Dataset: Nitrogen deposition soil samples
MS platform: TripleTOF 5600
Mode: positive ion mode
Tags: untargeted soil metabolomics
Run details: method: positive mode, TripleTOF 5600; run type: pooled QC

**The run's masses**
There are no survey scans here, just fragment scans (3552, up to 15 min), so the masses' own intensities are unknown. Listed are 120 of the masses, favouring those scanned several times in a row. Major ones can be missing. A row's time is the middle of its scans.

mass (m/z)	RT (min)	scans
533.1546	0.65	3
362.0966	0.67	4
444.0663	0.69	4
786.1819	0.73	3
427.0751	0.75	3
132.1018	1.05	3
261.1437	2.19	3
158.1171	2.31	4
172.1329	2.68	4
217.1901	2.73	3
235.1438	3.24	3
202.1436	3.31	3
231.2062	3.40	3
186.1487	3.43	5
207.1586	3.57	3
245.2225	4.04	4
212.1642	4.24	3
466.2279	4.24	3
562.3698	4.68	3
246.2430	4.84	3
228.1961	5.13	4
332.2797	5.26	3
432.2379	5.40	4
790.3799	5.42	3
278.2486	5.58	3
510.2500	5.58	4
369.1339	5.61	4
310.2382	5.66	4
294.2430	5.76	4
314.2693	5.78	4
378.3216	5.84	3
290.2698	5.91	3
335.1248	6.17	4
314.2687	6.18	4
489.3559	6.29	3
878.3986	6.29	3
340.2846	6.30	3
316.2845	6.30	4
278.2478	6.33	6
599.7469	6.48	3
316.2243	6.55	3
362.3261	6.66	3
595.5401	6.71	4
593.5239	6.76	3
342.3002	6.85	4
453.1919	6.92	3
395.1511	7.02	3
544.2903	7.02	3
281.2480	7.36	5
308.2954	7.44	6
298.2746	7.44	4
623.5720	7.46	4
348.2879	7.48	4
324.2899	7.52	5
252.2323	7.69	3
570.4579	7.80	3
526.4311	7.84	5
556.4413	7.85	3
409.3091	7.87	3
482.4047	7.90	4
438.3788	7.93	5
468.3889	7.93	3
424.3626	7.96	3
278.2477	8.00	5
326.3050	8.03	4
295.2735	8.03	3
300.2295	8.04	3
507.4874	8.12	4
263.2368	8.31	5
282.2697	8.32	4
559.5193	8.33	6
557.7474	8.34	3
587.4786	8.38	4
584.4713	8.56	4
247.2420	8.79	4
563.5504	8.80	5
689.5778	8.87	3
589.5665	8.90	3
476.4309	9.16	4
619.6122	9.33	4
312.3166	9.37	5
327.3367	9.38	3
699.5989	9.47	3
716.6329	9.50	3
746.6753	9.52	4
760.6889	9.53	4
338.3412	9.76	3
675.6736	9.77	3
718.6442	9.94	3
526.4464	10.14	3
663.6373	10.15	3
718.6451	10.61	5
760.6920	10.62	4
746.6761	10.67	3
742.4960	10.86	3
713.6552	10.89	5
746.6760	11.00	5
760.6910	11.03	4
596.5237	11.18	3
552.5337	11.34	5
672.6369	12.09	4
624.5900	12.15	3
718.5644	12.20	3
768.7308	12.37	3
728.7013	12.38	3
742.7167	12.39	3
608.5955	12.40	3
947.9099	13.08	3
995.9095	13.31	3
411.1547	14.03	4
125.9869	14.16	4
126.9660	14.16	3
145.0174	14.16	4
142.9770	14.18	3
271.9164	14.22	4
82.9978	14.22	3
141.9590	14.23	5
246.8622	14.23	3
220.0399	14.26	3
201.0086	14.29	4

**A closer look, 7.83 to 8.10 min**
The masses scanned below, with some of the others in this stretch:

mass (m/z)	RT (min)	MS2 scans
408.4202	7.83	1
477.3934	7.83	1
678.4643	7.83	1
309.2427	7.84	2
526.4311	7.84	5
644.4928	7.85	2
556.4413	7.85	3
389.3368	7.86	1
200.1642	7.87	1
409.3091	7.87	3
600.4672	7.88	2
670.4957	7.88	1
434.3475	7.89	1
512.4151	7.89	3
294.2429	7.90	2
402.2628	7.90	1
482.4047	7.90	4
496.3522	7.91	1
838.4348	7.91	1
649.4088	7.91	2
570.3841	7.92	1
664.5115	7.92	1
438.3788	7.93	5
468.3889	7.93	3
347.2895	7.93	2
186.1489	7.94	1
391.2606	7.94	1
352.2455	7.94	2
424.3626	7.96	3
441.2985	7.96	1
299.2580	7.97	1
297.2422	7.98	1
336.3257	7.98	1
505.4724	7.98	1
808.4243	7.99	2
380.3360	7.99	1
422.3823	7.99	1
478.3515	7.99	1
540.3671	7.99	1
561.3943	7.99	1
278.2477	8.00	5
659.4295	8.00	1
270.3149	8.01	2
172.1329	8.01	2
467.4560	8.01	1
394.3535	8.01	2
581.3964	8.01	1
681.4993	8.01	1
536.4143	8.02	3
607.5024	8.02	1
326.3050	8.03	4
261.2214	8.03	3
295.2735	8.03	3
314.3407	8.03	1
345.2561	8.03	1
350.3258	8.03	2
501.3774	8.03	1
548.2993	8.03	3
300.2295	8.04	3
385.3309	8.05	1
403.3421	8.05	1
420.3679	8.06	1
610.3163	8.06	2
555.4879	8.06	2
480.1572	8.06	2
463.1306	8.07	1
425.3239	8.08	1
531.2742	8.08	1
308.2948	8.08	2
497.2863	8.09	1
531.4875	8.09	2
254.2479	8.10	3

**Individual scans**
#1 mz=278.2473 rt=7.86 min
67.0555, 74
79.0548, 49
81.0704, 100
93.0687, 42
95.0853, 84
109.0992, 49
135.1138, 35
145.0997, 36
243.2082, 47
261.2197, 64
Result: Composition C18H32NO+; not identified further.
Peak assignments: 261.2197: C18H29O+; 95.0853: C7H11+; 93.0687: C7H9+; 81.0704: C6H9+; 79.0548: C6H7+; 67.0555: C5H7+

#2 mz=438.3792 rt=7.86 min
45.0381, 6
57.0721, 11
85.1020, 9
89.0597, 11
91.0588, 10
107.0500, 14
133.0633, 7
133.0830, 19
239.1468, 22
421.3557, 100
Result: C23H52NO6+; most likely C23H48O6 as [M+NH4]+. No structure assigned. Likely class: Organooxygen compounds.
Peak assignments: 421.3557: C23H49O6+; 239.1468: C10H23O6+; 107.0500: C7H7O+; 85.1020: C6H13+
Ranked candidates for C23H48O6 [M+NH4]+: 2-[2-[2-[2-(2-tridecoxyethoxy)ethoxy]ethoxy]ethoxy]ethanol, CCCCCCCCCCCCCOCCOCCOCCOCCOCCO (0.13); CC(C)CCCCCCCCCCOCCOCCOCCOCCOCCO (0.09); CCCCCCCCCCC(C)COCCOCCOCCOCCOCCO (in silico) (0.03); not listed (0.75)

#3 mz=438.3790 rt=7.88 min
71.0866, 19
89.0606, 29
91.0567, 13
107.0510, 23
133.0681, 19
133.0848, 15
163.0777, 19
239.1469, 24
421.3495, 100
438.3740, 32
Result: C23H52NO6+; most likely C23H48O6 as [M+NH4]+. No structure assigned. Likely class: Organooxygen compounds.
Peak assignments: 421.3495: C23H49O6+; 239.1469: C10H23O6+; 71.0866: C5H11+
Ranked candidates for C23H48O6 [M+NH4]+: 2-[2-[2-[2-(2-tridecoxyethoxy)ethoxy]ethoxy]ethoxy]ethanol, CCCCCCCCCCCCCOCCOCCOCCOCCOCCO (0.13); CC(C)CCCCCCCCCCOCCOCCOCCOCCOCCO (0.09); CCCCCCCCCCC(C)COCCOCCOCCOCCOCCO (in silico) (0.03); not listed (0.75)

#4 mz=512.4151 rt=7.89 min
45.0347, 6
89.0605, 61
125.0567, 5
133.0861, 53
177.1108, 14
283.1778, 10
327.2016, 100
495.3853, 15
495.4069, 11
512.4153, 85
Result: C26H58NO8+; most likely C26H54O8 as [M+NH4]+. No structure assigned. Likely class: Organooxygen compounds.
Peak assignments: 512.4153: C26H58NO8+ (precursor); 495.3853: C26H55O8+; 327.2016: C14H31O8+; 283.1778: C12H27O7+; 177.1108: C8H17O4+; 133.0861: C6H13O3+; 89.0605: C4H9O2+; 45.0347: C2H5O+
Ranked candidates for C26H54O8 [M+NH4]+: Dodecylheptaglycol, CCCCCCCCCCCCOCCOCCOCCOCCOCCOCCOCCO (0.18); CCCCCCCCCCC(C)OCCOCCOCCOCCOCCOCCOCCO (in silico) (0.07); CCCCCCCC(CCCC)OCCOCCOCCOCCOCCOCCOCCO (0.06); not listed (0.69)

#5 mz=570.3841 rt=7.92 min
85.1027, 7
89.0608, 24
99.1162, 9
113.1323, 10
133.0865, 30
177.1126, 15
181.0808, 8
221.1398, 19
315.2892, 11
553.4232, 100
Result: Fragments with one fitting formula: 113.1323 C8H17+, 99.1162 C7H15+, 89.0608 C4H9O2+, 85.1027 C6H13+.

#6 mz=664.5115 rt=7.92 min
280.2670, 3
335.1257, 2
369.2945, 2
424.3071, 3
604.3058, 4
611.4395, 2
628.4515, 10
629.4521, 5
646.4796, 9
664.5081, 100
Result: Not annotated.

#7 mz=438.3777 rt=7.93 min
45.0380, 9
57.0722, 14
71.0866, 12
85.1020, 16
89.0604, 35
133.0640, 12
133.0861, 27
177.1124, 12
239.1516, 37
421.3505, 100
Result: C23H52NO6+; most likely C23H48O6 as [M+NH4]+. No structure assigned.
Peak assignments: 421.3505: C23H49O6+; 133.0640: C9H9O+; 85.1020: C6H13+; 71.0866: C5H11+
Ranked candidates for C23H48O6 [M+NH4]+: 2-[2-[2-[2-(2-tridecoxyethoxy)ethoxy]ethoxy]ethoxy]ethanol, CCCCCCCCCCCCCOCCOCCOCCOCCOCCO (0.13); CC(C)CCCCCCCCCCOCCOCCOCCOCCOCCO (0.09); CCCCCCCCCCC(C)COCCOCCOCCOCCOCCO (in silico) (0.03); not listed (0.75)

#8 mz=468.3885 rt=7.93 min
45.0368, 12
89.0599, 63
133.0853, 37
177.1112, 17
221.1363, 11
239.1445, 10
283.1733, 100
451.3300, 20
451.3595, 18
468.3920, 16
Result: C24H54NO7+; most likely C24H50O7 as [M+NH4]+. No structure assigned.
Peak assignments: 468.3920: C24H54NO7+ (precursor); 451.3595: C24H51O7+; 283.1733: C12H27O7+
Ranked candidates for C24H50O7 [M+NH4]+: Hexaethylene glycol monododecyl ether, CCCCCCCCCCCCOCCOCCOCCOCCOCCOCCO (0.45); CCCCCCCCCCC(C)OCCOCCOCCOCCOCCOCCO (in silico) (0.04); CCCCCCCC(CCCC)OCCOCCOCCOCCOCCOCCO (0.03); not listed (0.48)

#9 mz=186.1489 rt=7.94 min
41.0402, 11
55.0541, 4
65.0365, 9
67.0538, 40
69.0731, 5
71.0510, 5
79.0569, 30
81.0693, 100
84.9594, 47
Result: Composition C10H20NO2+; not identified further.
Peak assignments: 81.0693: C6H9+; 67.0538: C5H7+; 55.0541: C4H7+

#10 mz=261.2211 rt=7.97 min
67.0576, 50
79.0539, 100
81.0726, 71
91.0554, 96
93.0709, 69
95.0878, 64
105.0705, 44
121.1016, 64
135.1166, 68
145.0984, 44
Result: Composition C18H29O+; not identified further.
Peak assignments: 135.1166: C10H15+; 121.1016: C9H13+; 105.0705: C8H9+; 93.0709: C7H9+; 91.0554: C7H7+; 79.0539: C6H7+

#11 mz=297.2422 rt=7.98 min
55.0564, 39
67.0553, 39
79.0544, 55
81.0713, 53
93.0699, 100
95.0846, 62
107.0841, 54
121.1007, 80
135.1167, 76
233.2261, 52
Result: C18H33O3+; most likely C18H32O3 as [M+H]+. No structure assigned.
Peak assignments: 233.2261: C17H29+; 135.1167: C10H15+; 121.1007: C9H13+; 107.0841: C8H11+; 95.0846: C7H11+; 93.0699: C7H9+; 81.0713: C6H9+; 79.0544: C6H7+; 67.0553: C5H7+

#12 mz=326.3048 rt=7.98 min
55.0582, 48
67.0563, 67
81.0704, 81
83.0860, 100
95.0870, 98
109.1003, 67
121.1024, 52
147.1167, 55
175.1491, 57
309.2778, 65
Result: Composition C20H40NO2+; not identified further.
Peak assignments: 309.2778: C20H37O2+; 175.1491: C13H19+; 147.1167: C11H15+; 121.1024: C9H13+; 109.1003: C8H13+; 95.0870: C7H11+; 83.0860: C6H11+; 81.0704: C6H9+

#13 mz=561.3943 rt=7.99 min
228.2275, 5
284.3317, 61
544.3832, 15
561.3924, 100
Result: Composition C28H58NaO9+; not identified further. Another ion of the same compound would help confirm this.

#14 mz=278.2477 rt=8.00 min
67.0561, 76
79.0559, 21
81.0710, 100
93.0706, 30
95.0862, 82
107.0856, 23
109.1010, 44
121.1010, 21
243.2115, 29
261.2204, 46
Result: Composition C18H32NO+; not identified further. Likely class: Fatty Acyls.
Peak assignments: 261.2204: C18H29O+; 243.2115: C18H27+; 121.1010: C9H13+; 109.1010: C8H13+; 107.0856: C8H11+; 95.0862: C7H11+; 93.0706: C7H9+; 81.0710: C6H9+

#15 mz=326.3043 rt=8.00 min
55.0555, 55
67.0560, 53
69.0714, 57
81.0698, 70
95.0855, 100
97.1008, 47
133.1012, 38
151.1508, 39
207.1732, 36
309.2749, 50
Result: Level 3: related to FA 18:1 amide, with +C2H4O (+44.0262 Da). 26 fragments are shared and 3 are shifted. Ion C20H40NO2+, neutral C20H39NO2. The link is tentative.
Peak assignments: 97.1008: C7H13+; 95.0855: C7H11+; 81.0698: C6H9+; 69.0714: C5H9+; 55.0555: C4H7+

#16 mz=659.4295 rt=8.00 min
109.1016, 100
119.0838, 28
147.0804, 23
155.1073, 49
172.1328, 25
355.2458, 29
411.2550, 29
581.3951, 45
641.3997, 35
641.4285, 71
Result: [M+H]+ of C42H58O6; best candidate, uncertain: Fucoxanthin, CC(=O)OC1CC(C)(C)C(=C=CC(C)=CC=CC(C)=CC=CC=C(C)C=CC=C(C)C(=O)CC23OC2(C)CC(O)CC3(C)C)C(C)(O)C1. Likely class: Prenol lipids.
Peak assignments: 581.3951: C40H53O3+; 411.2550: C26H35O4+; 355.2458: C20H35O5+; 155.1073: C9H15O2+; 147.0804: C10H11O+; 109.1016: C8H13+
Ranked candidates for C42H58O6 [M+H]+: Fucoxanthin, CC(=O)OC1CC(C)(C)C(=C=CC(C)=CC=CC(C)=CC=CC=C(C)C=CC=C(C)C(=O)CC23OC2(C)CC(O)CC3(C)C)C(C)(O)C1 (0.57); CC(=O)OC1CC(O)C(=C=C(C)C(C)=CC=CC(C)=CC=CC=C(C)C=CC=C(C)C(=O)CC23OC2(C)CC(O)CC3(C)C)C(C)(C)C1 (0.16); not listed (0.27)

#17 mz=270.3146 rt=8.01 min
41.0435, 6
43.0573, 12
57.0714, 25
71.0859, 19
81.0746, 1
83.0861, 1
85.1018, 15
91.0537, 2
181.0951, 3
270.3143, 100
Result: Composition C18H40N+; not identified further. Likely class: Organonitrogen compounds.
Peak assignments: 270.3143: C18H40N+ (precursor); 85.1018: C6H13+; 83.0861: C6H11+; 71.0859: C5H11+; 57.0714: C4H9+

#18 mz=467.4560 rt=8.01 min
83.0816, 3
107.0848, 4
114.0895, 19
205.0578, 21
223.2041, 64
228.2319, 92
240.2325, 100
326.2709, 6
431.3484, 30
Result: Tentative composition C29H59N2O2+.
Peak assignments: 240.2325: C15H30NO+; 228.2319: C14H30NO+; 223.2041: C15H27O+

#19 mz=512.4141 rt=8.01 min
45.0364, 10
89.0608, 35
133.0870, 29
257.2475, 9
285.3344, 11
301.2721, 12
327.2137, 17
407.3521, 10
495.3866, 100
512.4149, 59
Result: [M+NH4]+ of C26H54O8; a weak lead is Dodecylheptaglycol, CCCCCCCCCCCCOCCOCCOCCOCCOCCOCCOCCO or something close to it. Likely class: Organooxygen compounds.
Peak assignments: 512.4149: C26H58NO8+ (precursor); 495.3866: C26H55O8+; 257.2475: C16H33O2+; 133.0870: C6H13O3+; 89.0608: C4H9O2+

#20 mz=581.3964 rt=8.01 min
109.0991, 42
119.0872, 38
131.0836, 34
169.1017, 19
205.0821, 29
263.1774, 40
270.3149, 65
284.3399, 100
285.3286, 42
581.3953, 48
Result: Fragments with one fitting formula: 169.1017 C13H13+.

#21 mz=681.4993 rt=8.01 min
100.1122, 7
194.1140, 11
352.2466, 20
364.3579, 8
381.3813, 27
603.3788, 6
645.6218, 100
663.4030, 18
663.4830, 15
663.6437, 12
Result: Tentative composition C36H70N2NaO8+. Another ion of the same compound would help confirm this.

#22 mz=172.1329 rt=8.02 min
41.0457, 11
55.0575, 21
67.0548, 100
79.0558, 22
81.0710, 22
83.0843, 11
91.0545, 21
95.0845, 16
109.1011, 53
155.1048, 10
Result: Composition C9H18NO2+; not identified further.
Peak assignments: 109.1011: C8H13+; 95.0845: C7H11+; 91.0545: C7H7+; 83.0843: C6H11+; 81.0710: C6H9+; 79.0558: C6H7+; 67.0548: C5H7+

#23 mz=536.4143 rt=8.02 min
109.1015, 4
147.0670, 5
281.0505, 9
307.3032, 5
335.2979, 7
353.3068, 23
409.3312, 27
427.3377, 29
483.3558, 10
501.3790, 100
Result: C28H58NO8+; most likely C28H54O8 as [M+NH4]+. No structure assigned. Likely class: Glycerolipids.
Peak assignments: 501.3790: C28H53O7+; 409.3312: C25H45O4+; 109.1015: C8H13+
Ranked candidates for C28H54O8 [M+NH4]+: O=C(CCCCCCCCCCCCCCCCCCCCC(=O)OCC(O)CO)OCC(O)CO (in silico) (0.15); O=C(CCCCCCCCCCCCCCCCCCCCC(=O)OC(CO)CO)OC(CO)CO (in silico) (0.05); CC(C)CCCCCCCCCCCCCCCC(CC(=O)OCC(O)CO)C(=O)OCC(O)CO (0.05); not listed (0.75)

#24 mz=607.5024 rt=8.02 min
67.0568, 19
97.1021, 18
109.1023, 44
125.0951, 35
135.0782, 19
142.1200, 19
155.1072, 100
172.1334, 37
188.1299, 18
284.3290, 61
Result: Fragments with one fitting formula: 109.1023 C8H13+, 97.1021 C7H13+.

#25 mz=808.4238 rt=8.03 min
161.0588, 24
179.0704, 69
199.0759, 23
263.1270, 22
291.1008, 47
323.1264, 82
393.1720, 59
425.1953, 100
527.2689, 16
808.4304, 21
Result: C45H62NO12+; most likely C45H58O12 as [M+NH4]+. No structure assigned.
Peak assignments: 808.4304: C45H62NO12+ (precursor); 425.1953: C25H29O6+; 393.1720: C24H25O5+; 323.1264: C20H19O4+; 291.1008: C19H15O3+; 263.1270: C15H19O4+; 199.0759: C13H11O2+; 179.0704: C10H11O3+; 161.0588: C10H9O2+
Ranked candidates for C45H58O12 [M+NH4]+: COc1cc(C(Oc2ccc(C=CCOC(=O)CC(C)C)cc2OC)C(COC(=O)CC(C)C)Oc2ccc(C=CCOC(=O)CC(C)C)cc2OC)ccc1O (in silico) (0.19); not listed (0.81)

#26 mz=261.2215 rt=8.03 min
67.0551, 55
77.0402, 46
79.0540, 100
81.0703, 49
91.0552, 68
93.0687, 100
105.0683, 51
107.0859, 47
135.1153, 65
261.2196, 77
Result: Composition C18H29O+; not identified further.
Peak assignments: 261.2196: C18H29O+ (precursor); 107.0859: C8H11+; 93.0687: C7H9+; 91.0552: C7H7+; 81.0703: C6H9+; 79.0540: C6H7+; 77.0402: C6H5+; 67.0551: C5H7+

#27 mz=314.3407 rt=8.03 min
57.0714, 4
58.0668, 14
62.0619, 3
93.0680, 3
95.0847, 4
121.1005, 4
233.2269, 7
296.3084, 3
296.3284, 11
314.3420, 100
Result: Tentative composition C20H44NO+.

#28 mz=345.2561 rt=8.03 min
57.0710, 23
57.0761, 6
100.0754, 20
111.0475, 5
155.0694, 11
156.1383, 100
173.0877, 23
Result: Fragments with one fitting formula: 57.0710 C4H9+. Candidate ion formulas, none certain: C21H33N2O2+ 0.08.

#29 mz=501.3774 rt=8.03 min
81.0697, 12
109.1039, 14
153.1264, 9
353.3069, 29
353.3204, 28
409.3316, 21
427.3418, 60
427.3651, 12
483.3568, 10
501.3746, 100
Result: Comes out with scan 23, and the two masses fit one molecule, C28H54O8, as [M+NH4]+ there and [M+H-H2O]+ here. That would make the ion C28H53O7+.
Peak assignments: 501.3746: C28H53O7+ (precursor); 427.3418: C25H47O5+; 409.3316: C25H45O4+; 353.3204: C26H41+; 353.3069: C22H41O3+; 153.1264: C10H17O+; 81.0697: C6H9+

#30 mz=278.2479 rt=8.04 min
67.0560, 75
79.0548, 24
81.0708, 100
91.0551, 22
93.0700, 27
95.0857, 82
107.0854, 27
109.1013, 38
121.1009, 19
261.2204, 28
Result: Composition C18H32NO+; not identified further. Likely class: Fatty Acyls.
Peak assignments: 261.2204: C18H29O+; 121.1009: C9H13+; 109.1013: C8H13+; 107.0854: C8H11+; 95.0857: C7H11+; 93.0700: C7H9+; 91.0551: C7H7+; 81.0708: C6H9+; 79.0548: C6H7+

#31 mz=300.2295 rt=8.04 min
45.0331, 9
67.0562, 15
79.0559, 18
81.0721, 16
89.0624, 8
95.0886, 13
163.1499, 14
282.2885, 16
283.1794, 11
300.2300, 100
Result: Composition C18H31NNaO+; not identified further. Another ion of the same compound would help confirm this. Much of the strong signal is not assigned to this ion.

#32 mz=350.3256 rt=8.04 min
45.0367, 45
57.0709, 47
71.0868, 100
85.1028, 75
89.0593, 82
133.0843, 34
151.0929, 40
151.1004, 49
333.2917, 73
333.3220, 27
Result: [M+NH4]+ of C19H40O4; probably 2-[2-(2-tridecoxyethoxy)ethoxy]ethanol, CCCCCCCCCCCCCOCCOCCOCCO or a near isomer.

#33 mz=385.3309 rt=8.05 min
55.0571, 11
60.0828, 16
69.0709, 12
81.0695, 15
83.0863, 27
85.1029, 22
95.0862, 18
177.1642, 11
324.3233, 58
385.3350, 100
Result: Tentative composition C23H45O4+.

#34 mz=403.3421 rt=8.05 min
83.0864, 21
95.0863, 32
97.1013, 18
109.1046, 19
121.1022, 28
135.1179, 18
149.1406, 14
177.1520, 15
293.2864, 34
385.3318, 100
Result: A weak lead: MG 20:0;O, C23H46O5, [M+H]+.
Peak assignments: 385.3318: C23H45O4+; 293.2864: C20H37O+; 135.1179: C10H15+; 121.1022: C9H13+; 97.1013: C7H13+; 95.0863: C7H11+; 83.0864: C6H11+

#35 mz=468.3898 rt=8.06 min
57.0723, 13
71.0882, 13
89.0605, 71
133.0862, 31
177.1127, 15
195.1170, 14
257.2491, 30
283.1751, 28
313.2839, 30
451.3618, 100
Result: [M+NH4]+ of C24H50O7; a weak lead is Hexaethylene glycol monododecyl ether, CCCCCCCCCCCCOCCOCCOCCOCCOCCOCCO or something close to it. Likely class: Organooxygen compounds.
Peak assignments: 451.3618: C24H51O7+; 283.1751: C12H27O7+; 257.2491: C16H33O2+

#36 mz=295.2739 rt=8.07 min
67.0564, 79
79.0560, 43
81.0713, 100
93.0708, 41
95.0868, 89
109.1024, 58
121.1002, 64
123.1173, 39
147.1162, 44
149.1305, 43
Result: Composition C18H35N2O+; not identified further. Another ion of the same compound would help confirm this.
Peak assignments: 147.1162: C11H15+; 123.1173: C9H15+; 121.1002: C9H13+; 109.1024: C8H13+; 95.0868: C7H11+; 93.0708: C7H9+; 81.0713: C6H9+

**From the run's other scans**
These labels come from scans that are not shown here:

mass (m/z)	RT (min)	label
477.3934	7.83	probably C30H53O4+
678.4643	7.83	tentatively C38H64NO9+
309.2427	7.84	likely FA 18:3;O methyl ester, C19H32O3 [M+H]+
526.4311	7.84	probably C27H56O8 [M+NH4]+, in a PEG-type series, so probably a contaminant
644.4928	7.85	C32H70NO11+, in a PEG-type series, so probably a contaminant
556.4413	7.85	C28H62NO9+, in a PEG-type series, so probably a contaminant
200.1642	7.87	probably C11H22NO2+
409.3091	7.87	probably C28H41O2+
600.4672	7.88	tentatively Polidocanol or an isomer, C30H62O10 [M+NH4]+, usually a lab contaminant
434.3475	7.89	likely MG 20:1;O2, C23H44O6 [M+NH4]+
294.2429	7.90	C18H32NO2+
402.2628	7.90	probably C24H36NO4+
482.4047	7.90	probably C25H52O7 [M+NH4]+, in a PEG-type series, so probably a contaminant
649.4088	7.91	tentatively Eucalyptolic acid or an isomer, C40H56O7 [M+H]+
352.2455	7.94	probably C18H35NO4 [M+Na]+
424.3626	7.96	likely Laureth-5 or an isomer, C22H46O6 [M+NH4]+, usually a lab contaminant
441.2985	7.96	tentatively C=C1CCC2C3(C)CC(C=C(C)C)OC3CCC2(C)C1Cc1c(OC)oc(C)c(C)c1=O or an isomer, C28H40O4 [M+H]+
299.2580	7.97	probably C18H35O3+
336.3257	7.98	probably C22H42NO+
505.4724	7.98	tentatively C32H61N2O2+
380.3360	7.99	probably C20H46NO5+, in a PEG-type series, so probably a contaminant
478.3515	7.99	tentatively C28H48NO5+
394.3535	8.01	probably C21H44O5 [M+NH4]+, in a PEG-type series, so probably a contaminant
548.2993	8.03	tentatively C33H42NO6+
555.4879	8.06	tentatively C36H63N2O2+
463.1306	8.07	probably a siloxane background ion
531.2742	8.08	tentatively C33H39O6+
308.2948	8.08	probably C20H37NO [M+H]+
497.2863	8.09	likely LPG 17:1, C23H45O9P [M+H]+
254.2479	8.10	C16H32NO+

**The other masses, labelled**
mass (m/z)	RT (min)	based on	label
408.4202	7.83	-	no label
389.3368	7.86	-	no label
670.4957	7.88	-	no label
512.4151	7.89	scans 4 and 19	tentatively Dodecylheptaglycol or an isomer, C26H54O8 [M+NH4]+, usually a lab contaminant
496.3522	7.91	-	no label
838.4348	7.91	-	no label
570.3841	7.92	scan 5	no label
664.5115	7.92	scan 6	no label
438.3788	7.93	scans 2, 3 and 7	probably C23H48O6 [M+NH4]+, in a PEG-type series, so probably a contaminant
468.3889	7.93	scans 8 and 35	tentatively Hexaethylene glycol monododecyl ether or an isomer, C24H50O7 [M+NH4]+, usually a lab contaminant
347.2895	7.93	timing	probably [M+NH4]+ of the molecule that gives 352.2455 (C18H35NO4)
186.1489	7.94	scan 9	C10H20NO2+
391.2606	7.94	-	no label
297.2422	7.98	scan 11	probably C18H32O3 [M+H]+
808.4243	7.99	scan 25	probably C45H58O12 [M+NH4]+
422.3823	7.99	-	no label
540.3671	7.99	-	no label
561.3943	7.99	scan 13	probably C28H58NaO9+
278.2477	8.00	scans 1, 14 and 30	C18H32NO+
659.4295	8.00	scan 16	tentatively Fucoxanthin, C42H58O6 [M+H]+
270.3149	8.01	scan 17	C18H40N+
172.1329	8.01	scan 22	C9H18NO2+
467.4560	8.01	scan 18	tentatively C29H59N2O2+
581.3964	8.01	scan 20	no label
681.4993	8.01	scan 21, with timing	probably [2M+Na]+ of the molecule that gives 352.2455 (C18H35NO4)
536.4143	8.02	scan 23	probably C28H54O8 [M+NH4]+
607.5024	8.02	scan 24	no label
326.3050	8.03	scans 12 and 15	C20H40NO2+
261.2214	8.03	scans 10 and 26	C18H29O+
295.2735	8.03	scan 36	probably C18H35N2O+
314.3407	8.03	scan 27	tentatively C20H44NO+
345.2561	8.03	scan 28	no label
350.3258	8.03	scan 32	likely 2-[2-(2-tridecoxyethoxy)ethoxy]ethanol or an isomer, C19H40O4 [M+NH4]+, usually a lab contaminant
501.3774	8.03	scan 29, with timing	probably [M+H-H2O]+ of the molecule that gives 536.4143 (C28H54O8)
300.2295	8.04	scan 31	probably C18H31NNaO+ (the spectrum may be mixed)
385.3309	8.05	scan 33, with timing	probably [M+H-H2O]+ of the molecule that gives 403.3421 (tentatively MG 20:0;O)
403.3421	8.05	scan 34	tentatively MG 20:0;O, C23H46O5 [M+H]+
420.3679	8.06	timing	probably [M+NH4]+ of the molecule that gives 403.3421 (tentatively MG 20:0;O)
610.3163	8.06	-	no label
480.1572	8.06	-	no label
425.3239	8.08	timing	probably [M+Na]+ of the molecule that gives 403.3421 (tentatively MG 20:0;O)
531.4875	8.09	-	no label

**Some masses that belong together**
- At 7.94 min, 3 masses probably come from one molecule, C18H35NO4: 352.2455 [M+Na]+, 347.2895 [M+NH4]+ and 681.4993 [2M+Na]+.
- At 8.02 min, 2 masses probably come from one molecule, C28H54O8: 536.4143 [M+NH4]+ and 501.3774 [M+H-H2O]+.
- At 8.05 min, 4 masses probably come from one molecule, tentatively MG 20:0;O (C23H46O5): 403.3421 [M+H]+, 425.3239 [M+Na]+, 420.3679 [M+NH4]+ and 385.3309 [M+H-H2O]+.